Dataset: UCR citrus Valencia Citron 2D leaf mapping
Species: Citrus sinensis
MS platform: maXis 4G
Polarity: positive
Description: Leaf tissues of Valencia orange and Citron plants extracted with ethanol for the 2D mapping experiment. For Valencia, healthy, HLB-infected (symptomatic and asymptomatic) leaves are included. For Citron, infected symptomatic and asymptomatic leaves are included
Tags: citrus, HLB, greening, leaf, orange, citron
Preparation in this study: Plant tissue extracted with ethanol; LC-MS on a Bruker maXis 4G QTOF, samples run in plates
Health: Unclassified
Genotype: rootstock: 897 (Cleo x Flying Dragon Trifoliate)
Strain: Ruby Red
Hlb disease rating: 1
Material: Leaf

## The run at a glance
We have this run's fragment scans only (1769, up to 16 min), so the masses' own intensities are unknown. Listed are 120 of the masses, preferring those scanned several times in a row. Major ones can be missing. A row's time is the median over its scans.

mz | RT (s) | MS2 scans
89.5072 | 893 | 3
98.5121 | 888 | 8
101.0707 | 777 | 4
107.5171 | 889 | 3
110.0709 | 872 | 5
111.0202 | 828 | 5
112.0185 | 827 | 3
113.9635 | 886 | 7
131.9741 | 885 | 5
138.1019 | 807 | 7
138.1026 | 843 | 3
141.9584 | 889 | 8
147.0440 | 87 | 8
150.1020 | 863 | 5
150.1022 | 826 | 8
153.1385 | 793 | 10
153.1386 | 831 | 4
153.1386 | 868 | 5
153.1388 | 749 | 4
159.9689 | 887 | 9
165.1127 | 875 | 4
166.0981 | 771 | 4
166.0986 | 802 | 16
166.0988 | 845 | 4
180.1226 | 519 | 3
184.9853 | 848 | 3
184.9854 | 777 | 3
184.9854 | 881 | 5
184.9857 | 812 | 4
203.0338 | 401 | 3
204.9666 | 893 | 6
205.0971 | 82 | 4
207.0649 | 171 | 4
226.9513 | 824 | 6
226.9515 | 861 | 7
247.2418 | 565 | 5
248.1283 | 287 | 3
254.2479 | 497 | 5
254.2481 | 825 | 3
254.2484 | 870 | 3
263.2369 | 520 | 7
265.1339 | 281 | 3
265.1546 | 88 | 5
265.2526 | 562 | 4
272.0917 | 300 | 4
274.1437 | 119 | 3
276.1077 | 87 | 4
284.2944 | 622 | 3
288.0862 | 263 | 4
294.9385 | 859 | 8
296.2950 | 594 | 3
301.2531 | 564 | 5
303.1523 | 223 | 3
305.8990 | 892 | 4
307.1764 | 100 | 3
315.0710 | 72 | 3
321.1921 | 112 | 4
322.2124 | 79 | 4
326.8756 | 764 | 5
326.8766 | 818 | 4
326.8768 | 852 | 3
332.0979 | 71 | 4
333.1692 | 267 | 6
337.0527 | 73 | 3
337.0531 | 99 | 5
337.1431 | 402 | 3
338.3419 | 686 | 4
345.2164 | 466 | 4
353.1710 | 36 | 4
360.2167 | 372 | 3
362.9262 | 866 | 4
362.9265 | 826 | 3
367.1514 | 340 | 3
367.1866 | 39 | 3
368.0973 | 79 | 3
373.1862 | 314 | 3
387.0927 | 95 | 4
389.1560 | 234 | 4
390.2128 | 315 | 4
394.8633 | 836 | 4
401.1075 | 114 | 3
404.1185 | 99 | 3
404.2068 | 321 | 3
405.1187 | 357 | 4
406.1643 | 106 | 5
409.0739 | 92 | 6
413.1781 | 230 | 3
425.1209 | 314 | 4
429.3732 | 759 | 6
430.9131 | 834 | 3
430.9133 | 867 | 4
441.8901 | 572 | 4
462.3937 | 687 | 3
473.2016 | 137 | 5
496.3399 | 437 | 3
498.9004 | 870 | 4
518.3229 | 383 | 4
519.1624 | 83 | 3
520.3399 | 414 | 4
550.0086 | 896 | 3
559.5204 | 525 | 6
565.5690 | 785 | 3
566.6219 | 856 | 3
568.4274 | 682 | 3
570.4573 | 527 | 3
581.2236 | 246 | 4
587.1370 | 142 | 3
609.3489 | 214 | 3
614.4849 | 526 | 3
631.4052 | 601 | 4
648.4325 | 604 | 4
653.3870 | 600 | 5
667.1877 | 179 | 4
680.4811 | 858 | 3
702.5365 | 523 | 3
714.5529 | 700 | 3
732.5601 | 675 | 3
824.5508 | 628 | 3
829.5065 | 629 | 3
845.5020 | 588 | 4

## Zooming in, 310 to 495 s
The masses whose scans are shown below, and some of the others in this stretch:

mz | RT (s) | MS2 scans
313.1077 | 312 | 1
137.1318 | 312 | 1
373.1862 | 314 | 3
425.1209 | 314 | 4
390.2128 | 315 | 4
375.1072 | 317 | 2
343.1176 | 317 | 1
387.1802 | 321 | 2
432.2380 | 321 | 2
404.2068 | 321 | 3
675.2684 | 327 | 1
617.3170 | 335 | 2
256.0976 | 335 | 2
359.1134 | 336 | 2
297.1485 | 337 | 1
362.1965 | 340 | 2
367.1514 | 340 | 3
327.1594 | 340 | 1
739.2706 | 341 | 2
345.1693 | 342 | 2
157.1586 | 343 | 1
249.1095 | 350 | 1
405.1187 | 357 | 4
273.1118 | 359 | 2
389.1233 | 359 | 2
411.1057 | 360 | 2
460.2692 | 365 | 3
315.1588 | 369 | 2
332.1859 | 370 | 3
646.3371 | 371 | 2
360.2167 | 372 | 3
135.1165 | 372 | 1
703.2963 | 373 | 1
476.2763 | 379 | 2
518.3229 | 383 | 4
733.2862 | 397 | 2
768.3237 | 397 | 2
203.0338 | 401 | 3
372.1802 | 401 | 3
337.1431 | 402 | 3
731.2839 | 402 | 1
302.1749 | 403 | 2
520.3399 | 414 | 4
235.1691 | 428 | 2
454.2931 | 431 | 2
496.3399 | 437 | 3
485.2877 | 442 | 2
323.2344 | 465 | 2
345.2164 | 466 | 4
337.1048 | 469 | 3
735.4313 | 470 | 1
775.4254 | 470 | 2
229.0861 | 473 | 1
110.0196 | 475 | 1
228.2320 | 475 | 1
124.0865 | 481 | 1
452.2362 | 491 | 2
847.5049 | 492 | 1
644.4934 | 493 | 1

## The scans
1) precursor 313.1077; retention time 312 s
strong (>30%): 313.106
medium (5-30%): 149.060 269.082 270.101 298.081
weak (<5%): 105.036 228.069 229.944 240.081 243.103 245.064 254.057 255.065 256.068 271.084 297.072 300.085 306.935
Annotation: Likely formula C18H16O5 ([M+H]+, ion C18H17O5+). (p = 0.96).
Assigned peaks:
  m/z 313.106 C18H17O5+ (precursor)
  m/z 269.082 C16H13O4+ loss of C2H4O
  m/z 255.065 C15H11O4+ loss of C3H6O
  m/z 243.103 C15H15O3+ loss of C3H2O2
  m/z 149.060 C9H9O2+

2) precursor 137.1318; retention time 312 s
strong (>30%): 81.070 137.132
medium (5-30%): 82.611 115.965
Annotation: Composition C10H17+; not identified further. A better scan would help confirm this. (p = 0.98).
Assigned peaks:
  m/z 137.132 C10H17+ (precursor)
  m/z 81.070 C6H9+ loss of C4H8

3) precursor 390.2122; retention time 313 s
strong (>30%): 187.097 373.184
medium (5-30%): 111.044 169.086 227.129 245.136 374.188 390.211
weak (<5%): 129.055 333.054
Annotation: Likely formula C18H28O8 ([M+NH4]+, ion C18H32NO8+). (p = 0.97).
Structure candidates for C18H28O8 [M+NH4]+, most likely first:
  O=C1CCCCC(=O)OCCCOC(=O)CCCCC(=O)OCCCO1 (in silico) 0.09
  CC1COC(=O)CCCCC(=O)OC(C)COC(=O)CCCCC(=O)O1 (in silico) 0.05
  CC1COC(=O)CCCCC(=O)OCC(C)OC(=O)CCCCC(=O)O1 (in silico) 0.03
  not listed 0.83
Assigned peaks:
  m/z 390.211 C18H32NO8+ (precursor)
  m/z 373.184 C18H29O8+ loss of NH3
  m/z 245.136 C12H21O5+
  m/z 227.129 C12H19O4+
  m/z 187.097 C9H15O4+
  m/z 169.086 C9H13O3+
  m/z 111.044 C6H7O2+

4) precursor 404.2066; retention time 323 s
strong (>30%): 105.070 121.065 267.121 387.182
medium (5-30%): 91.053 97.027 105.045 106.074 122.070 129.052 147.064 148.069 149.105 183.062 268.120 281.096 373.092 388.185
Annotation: Likely formula C22H26O6 ([M+NH4]+, ion C22H30NO6+). (p = 0.92).
Structure candidates for C22H26O6 [M+NH4]+, most likely first:
  Cc1ccc(C2OC3COC(c4ccc(C)cc4)OC3C(C(O)CO)O2)cc1 0.47
  CC1(c2ccccc2)OC2COC(C)(c3ccccc3)OC2C(C(O)CO)O1 0.05
  Cc1ccc(C2OCC(C3OC(c4ccc(C)cc4)OC3C(O)CO)O2)cc1 0.05
  Cc1ccc(C2OCC(C(O)C(O)C3COC(c4ccc(C)cc4)O3)O2)cc1 0.04
  Cc1ccccc1C1OC2COC(c3ccccc3C)OC2C(C(O)CO)O1 0.03
  not listed 0.36
Assigned peaks:
  m/z 387.182 C22H27O6+ loss of NH3
  m/z 267.121 C14H19O5+
  m/z 147.064 C6H11O4+
  m/z 121.065 C8H9O+
  m/z 105.070 C8H9+
  m/z 91.053 C7H7+

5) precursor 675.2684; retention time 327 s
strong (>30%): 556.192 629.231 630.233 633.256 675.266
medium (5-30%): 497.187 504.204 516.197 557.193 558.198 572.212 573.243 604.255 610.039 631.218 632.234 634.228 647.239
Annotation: Precursor loses C2H4 to 647.239, C2H2O to 633.256.

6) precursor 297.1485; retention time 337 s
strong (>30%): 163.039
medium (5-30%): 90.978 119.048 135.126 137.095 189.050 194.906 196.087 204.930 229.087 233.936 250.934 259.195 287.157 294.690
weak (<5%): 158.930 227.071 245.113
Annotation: Likely formula C19H20O3 ([M+H]+, ion C19H21O3+). (p = 0.72).
Assigned peaks:
  m/z 229.087 C14H13O3+ loss of C5H8
  m/z 227.071 C14H11O3+ loss of C5H10
  m/z 163.039 C9H7O3+
  m/z 137.095 C9H13O+
  m/z 119.048 C8H7O+

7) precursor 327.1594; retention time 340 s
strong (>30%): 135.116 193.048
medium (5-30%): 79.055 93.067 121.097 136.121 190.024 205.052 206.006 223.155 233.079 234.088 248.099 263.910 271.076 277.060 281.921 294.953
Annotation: Likely formula C20H22O4 ([M+H]+, ion C20H23O4+). (p = 0.84).
Assigned peaks:
  m/z 233.079 C13H13O4+ loss of C7H10
  m/z 193.048 C10H9O4+
  m/z 135.116 C10H15+
  m/z 79.055 C6H7+

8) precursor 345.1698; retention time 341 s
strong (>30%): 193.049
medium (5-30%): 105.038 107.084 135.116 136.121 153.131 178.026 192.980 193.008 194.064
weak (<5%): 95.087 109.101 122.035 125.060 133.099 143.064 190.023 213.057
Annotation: Likely formula C20H24O5 ([M+H]+, ion C20H25O5+). (p = 0.84).
Assigned peaks:
  m/z 193.049 C10H9O4+
  m/z 135.116 C10H15+
  m/z 125.060 C7H9O2+
  m/z 109.101 C8H13+
  m/z 107.084 C8H11+

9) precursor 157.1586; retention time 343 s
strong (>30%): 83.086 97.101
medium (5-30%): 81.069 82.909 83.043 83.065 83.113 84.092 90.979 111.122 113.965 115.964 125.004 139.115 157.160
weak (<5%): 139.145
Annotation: [M+H]+ of C10H20O; best candidate, uncertain: Menthol(-), CC1CCC(C(C)C)C(O)C1. A better scan would help confirm this. (p = 0.57).
Structure candidates for C10H20O [M+H]+, most likely first:
  Menthol(-), CC1CCC(C(C)C)C(O)C1 0.57
  p-menthan-1-ol, CC(C)C1CCC(C)(O)CC1 0.06
  3-propan-2-ylhept-5-en-1-ol, CC=CCC(CCO)C(C)C 0.06
  not listed 0.31
Assigned peaks:
  m/z 157.160 C10H21O+ (precursor)
  m/z 97.101 C7H13+ loss of C3H8O
  m/z 83.086 C6H11+ loss of C4H10O
  m/z 81.069 C6H9+

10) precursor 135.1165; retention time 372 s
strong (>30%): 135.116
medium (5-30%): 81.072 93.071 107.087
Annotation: Composition C10H15+; not identified further. A better scan would help confirm this.

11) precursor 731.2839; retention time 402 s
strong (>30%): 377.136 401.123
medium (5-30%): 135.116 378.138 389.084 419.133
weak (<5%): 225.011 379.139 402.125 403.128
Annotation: Tentative composition C42H44NaO10+. (p = 0.87).
Assigned peaks:
  m/z 135.116 C10H15+

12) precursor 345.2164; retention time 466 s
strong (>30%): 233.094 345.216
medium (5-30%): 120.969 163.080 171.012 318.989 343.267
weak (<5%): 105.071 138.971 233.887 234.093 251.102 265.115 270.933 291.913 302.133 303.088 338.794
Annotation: Tentative composition C16H35NaO4P+.

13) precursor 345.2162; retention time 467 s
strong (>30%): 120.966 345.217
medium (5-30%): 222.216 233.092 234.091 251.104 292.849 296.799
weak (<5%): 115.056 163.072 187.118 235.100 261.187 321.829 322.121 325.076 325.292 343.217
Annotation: Tentative composition C16H35NaO4P+.

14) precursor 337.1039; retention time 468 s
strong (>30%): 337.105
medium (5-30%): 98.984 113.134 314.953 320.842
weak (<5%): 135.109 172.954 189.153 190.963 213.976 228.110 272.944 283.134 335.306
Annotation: Tentative composition C18H18NaO5+. Another ion of the same compound would help confirm this.

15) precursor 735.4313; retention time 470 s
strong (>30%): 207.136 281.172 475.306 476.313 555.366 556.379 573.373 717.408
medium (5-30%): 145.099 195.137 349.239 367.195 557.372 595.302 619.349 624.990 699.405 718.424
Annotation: Precursor loses 2 H2O to 699.405, C6H10O5 to 573.373, C6H12O6 to 555.366.

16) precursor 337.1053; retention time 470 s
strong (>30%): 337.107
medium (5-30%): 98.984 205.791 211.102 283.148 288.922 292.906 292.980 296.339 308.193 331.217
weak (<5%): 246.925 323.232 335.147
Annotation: Tentative composition C18H18NaO5+. Another ion of the same compound would help confirm this.

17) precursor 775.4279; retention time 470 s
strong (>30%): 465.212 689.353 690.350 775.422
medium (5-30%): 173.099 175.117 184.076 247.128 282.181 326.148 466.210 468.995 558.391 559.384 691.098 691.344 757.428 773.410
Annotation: Unassigned.

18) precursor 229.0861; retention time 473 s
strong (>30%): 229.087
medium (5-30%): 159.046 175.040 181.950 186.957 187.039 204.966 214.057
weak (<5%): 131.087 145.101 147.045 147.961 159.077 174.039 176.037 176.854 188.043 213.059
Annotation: Tentative composition C14H13O3+.

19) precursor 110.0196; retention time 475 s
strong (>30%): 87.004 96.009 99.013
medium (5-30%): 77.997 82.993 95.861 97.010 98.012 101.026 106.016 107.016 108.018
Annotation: Reads as inorganic or metal-containing ion. (p = 0.81)

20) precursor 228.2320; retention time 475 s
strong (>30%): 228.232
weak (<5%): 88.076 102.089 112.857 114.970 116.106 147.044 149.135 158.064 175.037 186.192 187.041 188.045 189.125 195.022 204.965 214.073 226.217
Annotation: Tentative composition C14H30NO+. A better scan would help confirm this.

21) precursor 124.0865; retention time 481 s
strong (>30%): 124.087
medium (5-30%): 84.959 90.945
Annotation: Tentative composition C6H10N3+. A better scan would help confirm this.

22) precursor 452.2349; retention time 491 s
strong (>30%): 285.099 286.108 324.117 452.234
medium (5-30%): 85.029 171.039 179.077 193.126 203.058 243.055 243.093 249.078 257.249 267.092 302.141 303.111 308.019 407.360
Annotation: Low-mass fragments fit 171.039 C6H7N2O4+, 85.029 C4H5O2+.

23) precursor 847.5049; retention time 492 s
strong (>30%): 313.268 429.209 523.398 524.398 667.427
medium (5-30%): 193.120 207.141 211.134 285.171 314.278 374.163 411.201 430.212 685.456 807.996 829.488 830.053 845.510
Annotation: Precursor loses H2O to 829.488, C6H10O5 to 685.456, C12H20O10 to 523.398.

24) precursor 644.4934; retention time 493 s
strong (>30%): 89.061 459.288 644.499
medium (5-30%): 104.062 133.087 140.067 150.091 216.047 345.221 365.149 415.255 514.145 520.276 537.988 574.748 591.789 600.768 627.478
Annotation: Tentative composition C32H70NO11+.

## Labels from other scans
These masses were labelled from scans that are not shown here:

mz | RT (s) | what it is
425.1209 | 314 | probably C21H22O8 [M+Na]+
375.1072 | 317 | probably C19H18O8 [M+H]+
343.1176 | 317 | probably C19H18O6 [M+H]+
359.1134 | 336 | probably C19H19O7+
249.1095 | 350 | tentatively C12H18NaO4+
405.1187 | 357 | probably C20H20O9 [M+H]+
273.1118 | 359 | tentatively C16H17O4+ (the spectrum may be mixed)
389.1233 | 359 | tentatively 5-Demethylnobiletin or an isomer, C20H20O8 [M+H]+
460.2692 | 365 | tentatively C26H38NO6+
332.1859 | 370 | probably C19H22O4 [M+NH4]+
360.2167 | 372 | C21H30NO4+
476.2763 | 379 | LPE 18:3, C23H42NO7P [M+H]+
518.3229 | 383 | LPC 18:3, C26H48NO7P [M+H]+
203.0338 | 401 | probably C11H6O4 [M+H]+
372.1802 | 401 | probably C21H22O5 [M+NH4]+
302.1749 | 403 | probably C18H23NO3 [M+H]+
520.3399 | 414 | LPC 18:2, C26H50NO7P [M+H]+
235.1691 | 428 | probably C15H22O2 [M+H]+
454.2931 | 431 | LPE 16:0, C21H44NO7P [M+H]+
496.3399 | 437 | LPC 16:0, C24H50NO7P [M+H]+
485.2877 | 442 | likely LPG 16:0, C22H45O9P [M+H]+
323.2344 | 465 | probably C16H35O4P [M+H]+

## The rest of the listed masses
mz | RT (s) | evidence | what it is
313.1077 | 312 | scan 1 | probably C18H16O5 [M+H]+
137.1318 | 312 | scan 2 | probably C10H17+
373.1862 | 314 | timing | probably [M+H]+ of the molecule that gives 390.2128 (C18H28O8)
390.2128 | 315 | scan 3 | probably C18H28O8 [M+NH4]+
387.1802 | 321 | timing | probably [M+H]+ of the molecule that gives 404.2068 (C22H26O6)
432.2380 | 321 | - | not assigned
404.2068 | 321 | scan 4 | probably C22H26O6 [M+NH4]+
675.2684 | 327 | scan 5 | not assigned
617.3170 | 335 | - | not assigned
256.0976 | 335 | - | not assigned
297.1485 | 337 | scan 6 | probably C19H20O3 [M+H]+
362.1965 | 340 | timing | probably [M+NH4]+ of the molecule that gives 345.1693 (C20H24O5)
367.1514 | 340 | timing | probably [M+Na]+ of the molecule that gives 345.1693 (C20H24O5)
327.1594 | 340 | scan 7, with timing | probably [M+H-H2O]+ of the molecule that gives 345.1693 (C20H24O5)
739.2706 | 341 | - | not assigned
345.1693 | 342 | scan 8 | probably C20H24O5 [M+H]+
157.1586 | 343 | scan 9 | tentatively Menthol(-), C10H20O [M+H]+
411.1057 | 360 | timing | probably [M+Na]+ of the molecule that gives 389.1233 (tentatively 5-Demethylnobiletin or an isomer)
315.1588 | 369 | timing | probably [M+H]+ of the molecule that gives 332.1859 (C19H22O4)
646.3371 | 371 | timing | probably [2M+NH4]+ of the molecule that gives 332.1859 (C19H22O4)
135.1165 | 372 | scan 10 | probably C10H15+
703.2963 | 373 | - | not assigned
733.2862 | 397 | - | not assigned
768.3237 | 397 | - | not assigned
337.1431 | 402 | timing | probably [M+H-H2O]+ of the molecule that gives 372.1802 (C21H22O5)
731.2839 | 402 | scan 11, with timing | probably [2M+Na]+ of the molecule that gives 372.1802 (C21H22O5)
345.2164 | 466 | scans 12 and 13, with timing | probably [M+Na]+ of the molecule that gives 323.2344 (C16H35O4P)
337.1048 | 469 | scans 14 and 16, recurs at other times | tentatively C18H18NaO5+ (perhaps background, or a peak's tail)
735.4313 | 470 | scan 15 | not assigned
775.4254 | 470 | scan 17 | not assigned
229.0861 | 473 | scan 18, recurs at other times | tentatively C14H13O3+ (perhaps background, or a peak's tail)
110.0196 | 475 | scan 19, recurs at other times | probably an inorganic or metal-containing ion (perhaps background, or a peak's tail)
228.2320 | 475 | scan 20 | tentatively C14H30NO+
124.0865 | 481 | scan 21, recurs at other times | tentatively C6H10N3+ (perhaps background, or a peak's tail)
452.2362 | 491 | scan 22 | not assigned
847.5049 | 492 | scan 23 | not assigned
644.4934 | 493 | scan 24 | tentatively C32H70NO11+

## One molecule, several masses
- At 315 s, 2 masses probably come from one molecule, C18H28O8: 390.2128 [M+NH4]+ and 373.1862 [M+H]+.
- At 321 s, 2 masses probably come from one molecule, C22H26O6: 404.2068 [M+NH4]+ and 387.1802 [M+H]+.
- At 342 s, 4 masses probably come from one molecule, C20H24O5: 345.1693 [M+H]+, 367.1514 [M+Na]+, 362.1965 [M+NH4]+ and 327.1594 [M+H-H2O]+.
- At 359 s, 2 masses probably come from one molecule, tentatively 5-Demethylnobiletin or an isomer (C20H20O8): 389.1233 [M+H]+ and 411.1057 [M+Na]+.
- At 370 s, 3 masses probably come from one molecule, C19H22O4: 332.1859 [M+NH4]+, 315.1588 [M+H]+ and 646.3371 [2M+NH4]+.
- At 401 s, 3 masses probably come from one molecule, C21H22O5: 372.1802 [M+NH4]+, 337.1431 [M+H-H2O]+ and 731.2839 [2M+Na]+.
- At 465 s, 2 masses probably come from one molecule, C16H35O4P: 323.2344 [M+H]+ and 345.2164 [M+Na]+.